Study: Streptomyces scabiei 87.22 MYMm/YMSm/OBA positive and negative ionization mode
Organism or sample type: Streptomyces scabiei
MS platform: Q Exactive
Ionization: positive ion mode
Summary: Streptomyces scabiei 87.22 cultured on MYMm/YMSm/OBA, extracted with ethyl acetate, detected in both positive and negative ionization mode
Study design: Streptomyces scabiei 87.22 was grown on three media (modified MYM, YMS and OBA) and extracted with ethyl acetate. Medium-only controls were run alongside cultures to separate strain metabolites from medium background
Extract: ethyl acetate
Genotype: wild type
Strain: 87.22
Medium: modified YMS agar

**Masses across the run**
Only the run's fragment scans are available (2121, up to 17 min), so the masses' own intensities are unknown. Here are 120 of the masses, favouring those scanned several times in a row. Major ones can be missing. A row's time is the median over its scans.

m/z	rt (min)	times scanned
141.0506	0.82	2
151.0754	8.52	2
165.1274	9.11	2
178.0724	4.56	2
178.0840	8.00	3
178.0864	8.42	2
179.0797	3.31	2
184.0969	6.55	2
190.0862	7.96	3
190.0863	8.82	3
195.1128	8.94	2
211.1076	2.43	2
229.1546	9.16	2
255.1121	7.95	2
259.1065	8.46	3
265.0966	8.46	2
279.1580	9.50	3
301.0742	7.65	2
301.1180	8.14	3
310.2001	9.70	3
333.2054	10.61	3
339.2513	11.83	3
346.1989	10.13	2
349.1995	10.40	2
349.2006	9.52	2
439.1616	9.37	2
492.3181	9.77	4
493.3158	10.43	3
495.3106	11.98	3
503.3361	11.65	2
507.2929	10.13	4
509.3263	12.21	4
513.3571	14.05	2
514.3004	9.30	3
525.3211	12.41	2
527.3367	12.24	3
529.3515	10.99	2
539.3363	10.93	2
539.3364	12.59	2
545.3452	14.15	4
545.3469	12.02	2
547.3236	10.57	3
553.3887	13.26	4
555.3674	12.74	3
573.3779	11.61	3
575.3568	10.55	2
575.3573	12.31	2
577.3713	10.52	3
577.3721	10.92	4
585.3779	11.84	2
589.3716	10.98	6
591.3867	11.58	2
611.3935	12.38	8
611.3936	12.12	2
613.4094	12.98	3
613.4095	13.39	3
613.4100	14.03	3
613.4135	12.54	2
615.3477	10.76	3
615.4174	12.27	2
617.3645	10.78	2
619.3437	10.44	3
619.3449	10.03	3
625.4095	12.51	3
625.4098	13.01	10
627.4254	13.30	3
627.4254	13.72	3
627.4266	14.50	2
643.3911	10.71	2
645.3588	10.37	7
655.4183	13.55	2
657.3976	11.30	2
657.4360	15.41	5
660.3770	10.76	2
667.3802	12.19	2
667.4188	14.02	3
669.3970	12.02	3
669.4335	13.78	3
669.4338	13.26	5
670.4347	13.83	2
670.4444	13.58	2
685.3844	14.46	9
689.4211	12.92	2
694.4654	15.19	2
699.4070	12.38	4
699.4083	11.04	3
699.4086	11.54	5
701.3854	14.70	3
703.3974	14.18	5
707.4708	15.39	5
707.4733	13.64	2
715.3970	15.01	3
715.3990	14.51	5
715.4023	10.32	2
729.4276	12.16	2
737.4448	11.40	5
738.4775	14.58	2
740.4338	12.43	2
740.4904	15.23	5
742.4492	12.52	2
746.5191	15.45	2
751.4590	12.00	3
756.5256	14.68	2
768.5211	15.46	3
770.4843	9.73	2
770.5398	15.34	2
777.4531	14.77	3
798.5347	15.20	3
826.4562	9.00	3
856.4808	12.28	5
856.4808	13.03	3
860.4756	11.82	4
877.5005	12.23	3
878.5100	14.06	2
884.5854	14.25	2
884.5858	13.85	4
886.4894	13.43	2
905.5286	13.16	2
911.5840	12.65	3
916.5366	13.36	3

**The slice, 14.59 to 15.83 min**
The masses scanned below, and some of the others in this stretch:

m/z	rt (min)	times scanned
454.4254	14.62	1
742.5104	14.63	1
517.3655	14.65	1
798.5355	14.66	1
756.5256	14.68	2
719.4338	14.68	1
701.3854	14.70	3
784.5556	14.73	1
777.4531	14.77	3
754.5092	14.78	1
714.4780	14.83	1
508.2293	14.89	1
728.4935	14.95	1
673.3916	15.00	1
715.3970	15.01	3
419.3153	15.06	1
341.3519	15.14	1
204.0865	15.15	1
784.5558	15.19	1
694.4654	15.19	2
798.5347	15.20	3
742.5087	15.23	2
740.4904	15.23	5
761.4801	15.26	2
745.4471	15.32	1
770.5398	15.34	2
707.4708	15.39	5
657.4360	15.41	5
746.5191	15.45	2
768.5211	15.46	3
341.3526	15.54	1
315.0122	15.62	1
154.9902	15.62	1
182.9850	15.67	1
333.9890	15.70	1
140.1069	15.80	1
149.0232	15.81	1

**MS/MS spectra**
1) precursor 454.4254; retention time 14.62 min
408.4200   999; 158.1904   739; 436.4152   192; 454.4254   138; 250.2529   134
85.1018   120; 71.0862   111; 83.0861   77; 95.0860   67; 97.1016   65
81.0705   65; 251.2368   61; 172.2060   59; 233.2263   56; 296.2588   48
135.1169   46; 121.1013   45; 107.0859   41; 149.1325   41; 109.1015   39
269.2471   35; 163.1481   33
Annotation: Ion C28H56NO3+, likely [M+H]+ of C28H55NO3; structure open.
Peaks: 454.4254: C28H56NO3+ (precursor); 436.4152: C28H54NO2+; 408.4200: C27H54NO+; 296.2588: C18H34NO2+; 251.2368: C17H31O+; 250.2529: C17H32N+; 233.2263: C17H29+; 172.2060: C11H26N+; 158.1904: C10H24N+; 149.1325: C11H17+; 135.1169: C10H15+; 121.1013: C9H13+; 107.0859: C8H11+; 97.1016: C7H13+; 95.0860: C7H11+; 85.1018: C6H13+; 83.0861: C6H11+; 81.0705: C6H9+; 71.0862: C5H11+

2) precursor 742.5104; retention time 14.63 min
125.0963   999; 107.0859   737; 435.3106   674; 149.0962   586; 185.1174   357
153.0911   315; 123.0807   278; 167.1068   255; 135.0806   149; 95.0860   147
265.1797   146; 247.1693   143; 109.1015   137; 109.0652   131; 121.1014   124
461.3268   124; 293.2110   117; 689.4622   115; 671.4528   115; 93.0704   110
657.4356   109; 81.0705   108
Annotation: [M+NH4]+ of C40H68O11: Nigericin, COC1CC(CC2CCC(C)C(C(C)C(=O)O)O2)OC2(OC(C)(C3CCC(C)(C4OC(C5OC(O)(CO)C(C)CC5C)CC4C)O3)CC2C)C1C, or an isomer much like it.
Chance of each structure for C40H68O11 [M+NH4]+: Nigericin, COC1CC(CC2CCC(C)C(C(C)C(=O)O)O2)OC2(OC(C)(C3CCC(C)(C4OC(C5OC(O)(CO)C(C)CC5C)CC4C)O3)CC2C)C1C 20%; Abierixin, COC1CC(CC(O)CCC(C)C=C(C)C(=O)O)OC2(OC(C)(C3CCC(C)(C4OC(C5OC(O)(CO)C(C)CC5C)CC4C)O3)CC2C)C1C 6%; COC(=O)C(C)C1OC(CC2CC(O)C(C)C3(O2)OC(C)(C2CCC(C)(C4OC(C5OC(O)(CO)C(C)CC5C)CC4C)O2)CC3C)CCC1C (in silico) 4%; none of these 70%
Peaks: 689.4622: C40H65O9+; 671.4528: C40H63O8+; 657.4356: C39H61O8+; 461.3268: C28H45O5+; 435.3106: C26H43O5+; 293.2110: C18H29O3+; 265.1797: C16H25O3+; 247.1693: C16H23O2+; 185.1174: C10H17O3+; 167.1068: C10H15O2+; 153.0911: C9H13O2+; 149.0962: C10H13O+; 135.0806: C9H11O+; 125.0963: C8H13O+; 123.0807: C8H11O+; 121.1014: C9H13+; 109.1015: C8H13+; 109.0652: C7H9O+; 107.0859: C8H11+; 95.0860: C7H11+; 93.0704: C7H9+; 81.0705: C6H9+

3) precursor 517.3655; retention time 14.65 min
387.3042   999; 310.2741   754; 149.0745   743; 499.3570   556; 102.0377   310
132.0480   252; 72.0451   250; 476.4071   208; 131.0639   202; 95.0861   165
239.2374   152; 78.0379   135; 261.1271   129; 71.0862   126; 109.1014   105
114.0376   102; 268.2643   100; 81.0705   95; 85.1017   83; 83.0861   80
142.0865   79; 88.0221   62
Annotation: Ion C27H53N2O5S+, likely [M+H]+ of C27H52N2O5S; structure open.
Chance of each structure for C27H52N2O5S [M+H]+: CCCCCCCCCCCCCCCC(=O)SCCNC(=O)CCNC(=O)C(O)C(C)(C)CO (in silico) 14%; CC(C)CCCCCCCCCCCCC(=O)SCCNC(=O)CCNC(=O)C(O)C(C)(C)CO (in silico) 3%; none of these 83%
Peaks: 499.3570: C27H51N2O4S+; 387.3042: C21H43N2O2S+; 310.2741: C19H36NO2+; 268.2643: C17H34NO+; 239.2374: C16H31O+; 149.0745: C5H13N2OS+; 142.0865: C7H12NO2+; 132.0480: C5H10NOS+; 131.0639: C5H11N2S+; 114.0376: C5H8NS+; 109.1014: C8H13+; 102.0377: C4H8NS+; 95.0861: C7H11+; 88.0221: C3H6NS+; 85.1017: C6H13+; 83.0861: C6H11+; 81.0705: C6H9+; 78.0379: C2H8NS+; 72.0451: C3H6NO+; 71.0862: C5H11+

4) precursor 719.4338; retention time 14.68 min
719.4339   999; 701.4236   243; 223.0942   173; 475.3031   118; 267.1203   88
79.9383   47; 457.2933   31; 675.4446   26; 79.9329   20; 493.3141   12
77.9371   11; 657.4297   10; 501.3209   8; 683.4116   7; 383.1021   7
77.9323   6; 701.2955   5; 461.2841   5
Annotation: Ion C38H64NaO11+, likely [M+Na]+ of C38H64O11; structure open.
Peaks: 719.4339: C38H64NaO11+ (precursor); 701.4236: C38H62NaO10+; 675.4446: C37H64NaO9+; 493.3141: C26H46NaO7+; 475.3031: C26H44NaO6+; 457.2933: C26H42NaO5+; 267.1203: C12H20NaO5+; 223.0942: C10H16NaO4+

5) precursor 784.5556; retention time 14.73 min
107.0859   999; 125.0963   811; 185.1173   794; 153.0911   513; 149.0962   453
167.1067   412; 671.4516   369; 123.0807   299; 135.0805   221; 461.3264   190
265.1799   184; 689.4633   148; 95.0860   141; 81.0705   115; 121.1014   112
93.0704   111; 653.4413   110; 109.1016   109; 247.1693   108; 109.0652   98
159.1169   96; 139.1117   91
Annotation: Ion C43H78NO11+, likely [M+NH4]+ of C43H74O11; structure open.
Peaks: 689.4633: C40H65O9+; 671.4516: C40H63O8+; 653.4413: C40H61O7+; 461.3264: C28H45O5+; 265.1799: C16H25O3+; 247.1693: C16H23O2+; 185.1173: C10H17O3+; 167.1067: C10H15O2+; 159.1169: C12H15+; 153.0911: C9H13O2+; 149.0962: C10H13O+; 139.1117: C9H15O+; 135.0805: C9H11O+; 125.0963: C8H13O+; 123.0807: C8H11O+; 121.1014: C9H13+; 109.1016: C8H13+; 109.0652: C7H9O+; 107.0859: C8H11+; 95.0860: C7H11+; 93.0704: C7H9+; 81.0705: C6H9+

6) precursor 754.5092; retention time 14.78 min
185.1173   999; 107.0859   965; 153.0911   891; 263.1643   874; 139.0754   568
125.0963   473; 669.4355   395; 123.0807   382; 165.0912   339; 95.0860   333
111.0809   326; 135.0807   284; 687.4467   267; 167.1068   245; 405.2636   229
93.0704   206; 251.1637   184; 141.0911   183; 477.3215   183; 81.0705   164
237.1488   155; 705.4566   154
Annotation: Ion C41H72NO11+, likely [M+NH4]+ of C41H68O11; structure open.
Peaks: 705.4566: C40H65O10+; 687.4467: C40H63O9+; 669.4355: C40H61O8+; 477.3215: C28H45O6+; 405.2636: C24H37O5+; 263.1643: C16H23O3+; 251.1637: C15H23O3+; 237.1488: C14H21O3+; 185.1173: C10H17O3+; 167.1068: C10H15O2+; 165.0912: C10H13O2+; 153.0911: C9H13O2+; 141.0911: C8H13O2+; 139.0754: C8H11O2+; 135.0807: C9H11O+; 125.0963: C8H13O+; 123.0807: C8H11O+; 111.0809: C7H11O+; 107.0859: C8H11+; 95.0860: C7H11+; 93.0704: C7H9+; 81.0705: C6H9+

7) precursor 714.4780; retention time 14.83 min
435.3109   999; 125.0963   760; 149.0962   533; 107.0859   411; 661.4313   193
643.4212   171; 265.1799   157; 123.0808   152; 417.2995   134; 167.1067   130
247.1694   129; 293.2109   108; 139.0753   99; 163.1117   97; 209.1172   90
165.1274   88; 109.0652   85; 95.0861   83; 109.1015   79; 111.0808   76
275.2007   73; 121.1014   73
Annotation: Ion C38H68NO11+, likely [M+NH4]+ of C38H64O11; structure open.
Peaks: 661.4313: C38H61O9+; 643.4212: C38H59O8+; 435.3109: C26H43O5+; 417.2995: C26H41O4+; 293.2109: C18H29O3+; 275.2007: C18H27O2+; 265.1799: C16H25O3+; 247.1694: C16H23O2+; 209.1172: C12H17O3+; 167.1067: C10H15O2+; 165.1274: C11H17O+; 163.1117: C11H15O+; 149.0962: C10H13O+; 139.0753: C8H11O2+; 125.0963: C8H13O+; 123.0808: C8H11O+; 121.1014: C9H13+; 111.0808: C7H11O+; 109.1015: C8H13+; 109.0652: C7H9O+; 107.0859: C8H11+; 95.0861: C7H11+

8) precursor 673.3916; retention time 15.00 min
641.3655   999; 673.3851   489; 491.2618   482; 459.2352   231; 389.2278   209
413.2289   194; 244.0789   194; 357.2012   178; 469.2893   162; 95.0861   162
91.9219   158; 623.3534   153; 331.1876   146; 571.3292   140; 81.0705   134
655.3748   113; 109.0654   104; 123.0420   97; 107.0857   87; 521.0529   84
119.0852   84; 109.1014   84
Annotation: Ion C36H58NaO10+, likely [M+Na]+ of C36H58O10; structure open.
Peaks: 641.3655: C35H54NaO9+; 571.3292: C33H47O8+; 491.2618: C25H40NaO8+; 459.2352: C24H36NaO7+; 331.1876: C18H28NaO4+; 123.0420: C5H8NaO2+; 119.0852: C9H11+; 109.1014: C8H13+; 109.0654: C7H9O+; 107.0857: C8H11+; 95.0861: C7H11+; 81.0705: C6H9+

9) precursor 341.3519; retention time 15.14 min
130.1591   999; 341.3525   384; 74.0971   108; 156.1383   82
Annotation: Ion C21H45N2O+, likely [M+H]+ of C21H44N2O; structure open. Likely class: Organic carbonic acids and derivatives.
Chance of each structure for C21H44N2O [M+H]+: 1,1-dibutyl-3-dodecylurea, CCCCCCCCCCCCNC(=O)N(CCCC)CCCC 48%; none of these 52%
Peaks: 341.3525: C21H45N2O+ (precursor); 156.1383: C9H18NO+; 130.1591: C8H20N+; 74.0971: C4H12N+

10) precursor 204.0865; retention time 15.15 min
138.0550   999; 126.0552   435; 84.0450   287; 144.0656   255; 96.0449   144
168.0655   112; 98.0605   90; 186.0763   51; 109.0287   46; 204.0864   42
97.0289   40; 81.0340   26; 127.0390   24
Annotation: Putatively N-acetylglucosamine (C8H15NO6, [M+H-H2O]+): CC(O)=NC1C(O)OC(CO)C(O)C1O The isomer N-Acetyl-D-Mannosamine (CC(=O)NC(C=O)C(O)C(O)C(O)CO) fits about as well.
Peaks: 204.0864: C8H14NO5+ (precursor); 186.0763: C8H12NO4+; 168.0655: C8H10NO3+; 144.0656: C6H10NO3+; 138.0550: C7H8NO2+; 127.0390: C6H7O3+; 126.0552: C6H8NO2+; 109.0287: C6H5O2+; 98.0605: C5H8NO+; 97.0289: C5H5O2+; 96.0449: C5H6NO+; 84.0450: C4H6NO+; 81.0340: C5H5O+

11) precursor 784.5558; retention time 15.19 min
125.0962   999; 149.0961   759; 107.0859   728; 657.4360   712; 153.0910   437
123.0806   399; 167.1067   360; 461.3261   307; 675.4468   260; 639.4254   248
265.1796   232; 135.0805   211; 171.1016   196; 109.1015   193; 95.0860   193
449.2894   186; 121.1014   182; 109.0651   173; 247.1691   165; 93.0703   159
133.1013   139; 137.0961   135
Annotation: Ion C43H78NO11+, likely [M+NH4]+ of C43H74O11; structure open.
Peaks: 461.3261: C28H45O5+; 449.2894: C26H41O6+; 265.1796: C16H25O3+; 247.1691: C16H23O2+; 171.1016: C9H15O3+; 167.1067: C10H15O2+; 153.0910: C9H13O2+; 149.0961: C10H13O+; 137.0961: C9H13O+; 135.0805: C9H11O+; 133.1013: C10H13+; 125.0962: C8H13O+; 123.0806: C8H11O+; 121.1014: C9H13+; 109.1015: C8H13+; 109.0651: C7H9O+; 107.0859: C8H11+; 95.0860: C7H11+; 93.0703: C7H9+

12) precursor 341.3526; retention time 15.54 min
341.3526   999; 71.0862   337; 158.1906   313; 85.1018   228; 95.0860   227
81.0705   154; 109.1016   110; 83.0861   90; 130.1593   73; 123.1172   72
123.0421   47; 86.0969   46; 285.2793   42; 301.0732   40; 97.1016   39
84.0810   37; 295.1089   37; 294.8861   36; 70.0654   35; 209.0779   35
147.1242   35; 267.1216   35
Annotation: Ion C21H45N2O+, likely [M+H]+ of C21H44N2O; structure open.
Peaks: 341.3526: C21H45N2O+ (precursor); 158.1906: C10H24N+; 130.1593: C8H20N+; 123.1172: C9H15+; 109.1016: C8H13+; 97.1016: C7H13+; 95.0860: C7H11+; 86.0969: C5H12N+; 85.1018: C6H13+; 84.0810: C5H10N+; 83.0861: C6H11+; 81.0705: C6H9+; 71.0862: C5H11+; 70.0654: C4H8N+

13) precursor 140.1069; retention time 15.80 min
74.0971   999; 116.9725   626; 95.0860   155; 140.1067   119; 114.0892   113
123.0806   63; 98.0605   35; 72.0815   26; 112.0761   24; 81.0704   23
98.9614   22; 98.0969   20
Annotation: Composition C8H14NO+; not identified further.
Peaks: 140.1067: C8H14NO+ (precursor); 123.0806: C8H11O+; 95.0860: C7H11+; 74.0971: C4H12N+

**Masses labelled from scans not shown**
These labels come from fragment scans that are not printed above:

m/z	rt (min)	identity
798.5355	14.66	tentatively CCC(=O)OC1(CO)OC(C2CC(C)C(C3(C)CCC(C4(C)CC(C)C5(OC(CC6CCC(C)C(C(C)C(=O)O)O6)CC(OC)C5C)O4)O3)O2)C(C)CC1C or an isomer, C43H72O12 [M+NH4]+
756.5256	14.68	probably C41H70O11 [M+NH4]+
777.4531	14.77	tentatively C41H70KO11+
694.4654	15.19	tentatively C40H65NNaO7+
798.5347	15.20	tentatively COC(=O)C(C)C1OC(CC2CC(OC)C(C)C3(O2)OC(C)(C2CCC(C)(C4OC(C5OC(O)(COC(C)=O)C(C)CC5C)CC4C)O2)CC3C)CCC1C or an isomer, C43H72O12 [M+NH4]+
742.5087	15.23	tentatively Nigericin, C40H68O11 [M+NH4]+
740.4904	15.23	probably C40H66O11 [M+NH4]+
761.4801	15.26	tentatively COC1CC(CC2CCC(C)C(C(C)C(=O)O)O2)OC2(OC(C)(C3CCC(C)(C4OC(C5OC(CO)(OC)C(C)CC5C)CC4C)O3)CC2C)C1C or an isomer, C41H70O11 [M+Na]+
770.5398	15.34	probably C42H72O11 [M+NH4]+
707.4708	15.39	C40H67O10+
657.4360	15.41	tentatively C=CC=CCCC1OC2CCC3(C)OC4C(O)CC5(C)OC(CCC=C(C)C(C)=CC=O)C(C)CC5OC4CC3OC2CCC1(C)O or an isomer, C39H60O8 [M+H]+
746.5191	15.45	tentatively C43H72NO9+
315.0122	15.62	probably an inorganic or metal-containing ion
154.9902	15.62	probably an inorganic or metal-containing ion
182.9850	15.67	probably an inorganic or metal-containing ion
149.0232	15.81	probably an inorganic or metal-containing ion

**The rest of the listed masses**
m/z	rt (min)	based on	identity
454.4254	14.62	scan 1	probably C28H55NO3 [M+H]+
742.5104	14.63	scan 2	Nigericin or an isomer, C40H68O11 [M+NH4]+
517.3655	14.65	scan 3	probably C27H52N2O5S [M+H]+
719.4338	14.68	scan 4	probably C38H64O11 [M+Na]+
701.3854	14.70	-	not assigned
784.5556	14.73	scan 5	probably C43H74O11 [M+NH4]+
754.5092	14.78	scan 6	probably C41H68O11 [M+NH4]+
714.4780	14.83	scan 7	probably C38H64O11 [M+NH4]+
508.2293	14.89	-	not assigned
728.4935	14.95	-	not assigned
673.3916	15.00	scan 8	probably C36H58O10 [M+Na]+
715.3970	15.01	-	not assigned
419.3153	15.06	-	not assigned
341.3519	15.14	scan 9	probably C21H44N2O [M+H]+
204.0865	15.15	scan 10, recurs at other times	putatively N-acetylglucosamine or an isomer, C8H15NO6 [M+H-H2O]+ (perhaps background, or a peak's tail)
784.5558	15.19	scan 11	probably C43H74O11 [M+NH4]+
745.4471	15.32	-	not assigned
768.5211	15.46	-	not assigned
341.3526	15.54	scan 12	probably C21H44N2O [M+H]+
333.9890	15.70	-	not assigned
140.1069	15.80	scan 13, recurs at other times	C8H14NO+ (perhaps background, or a peak's tail)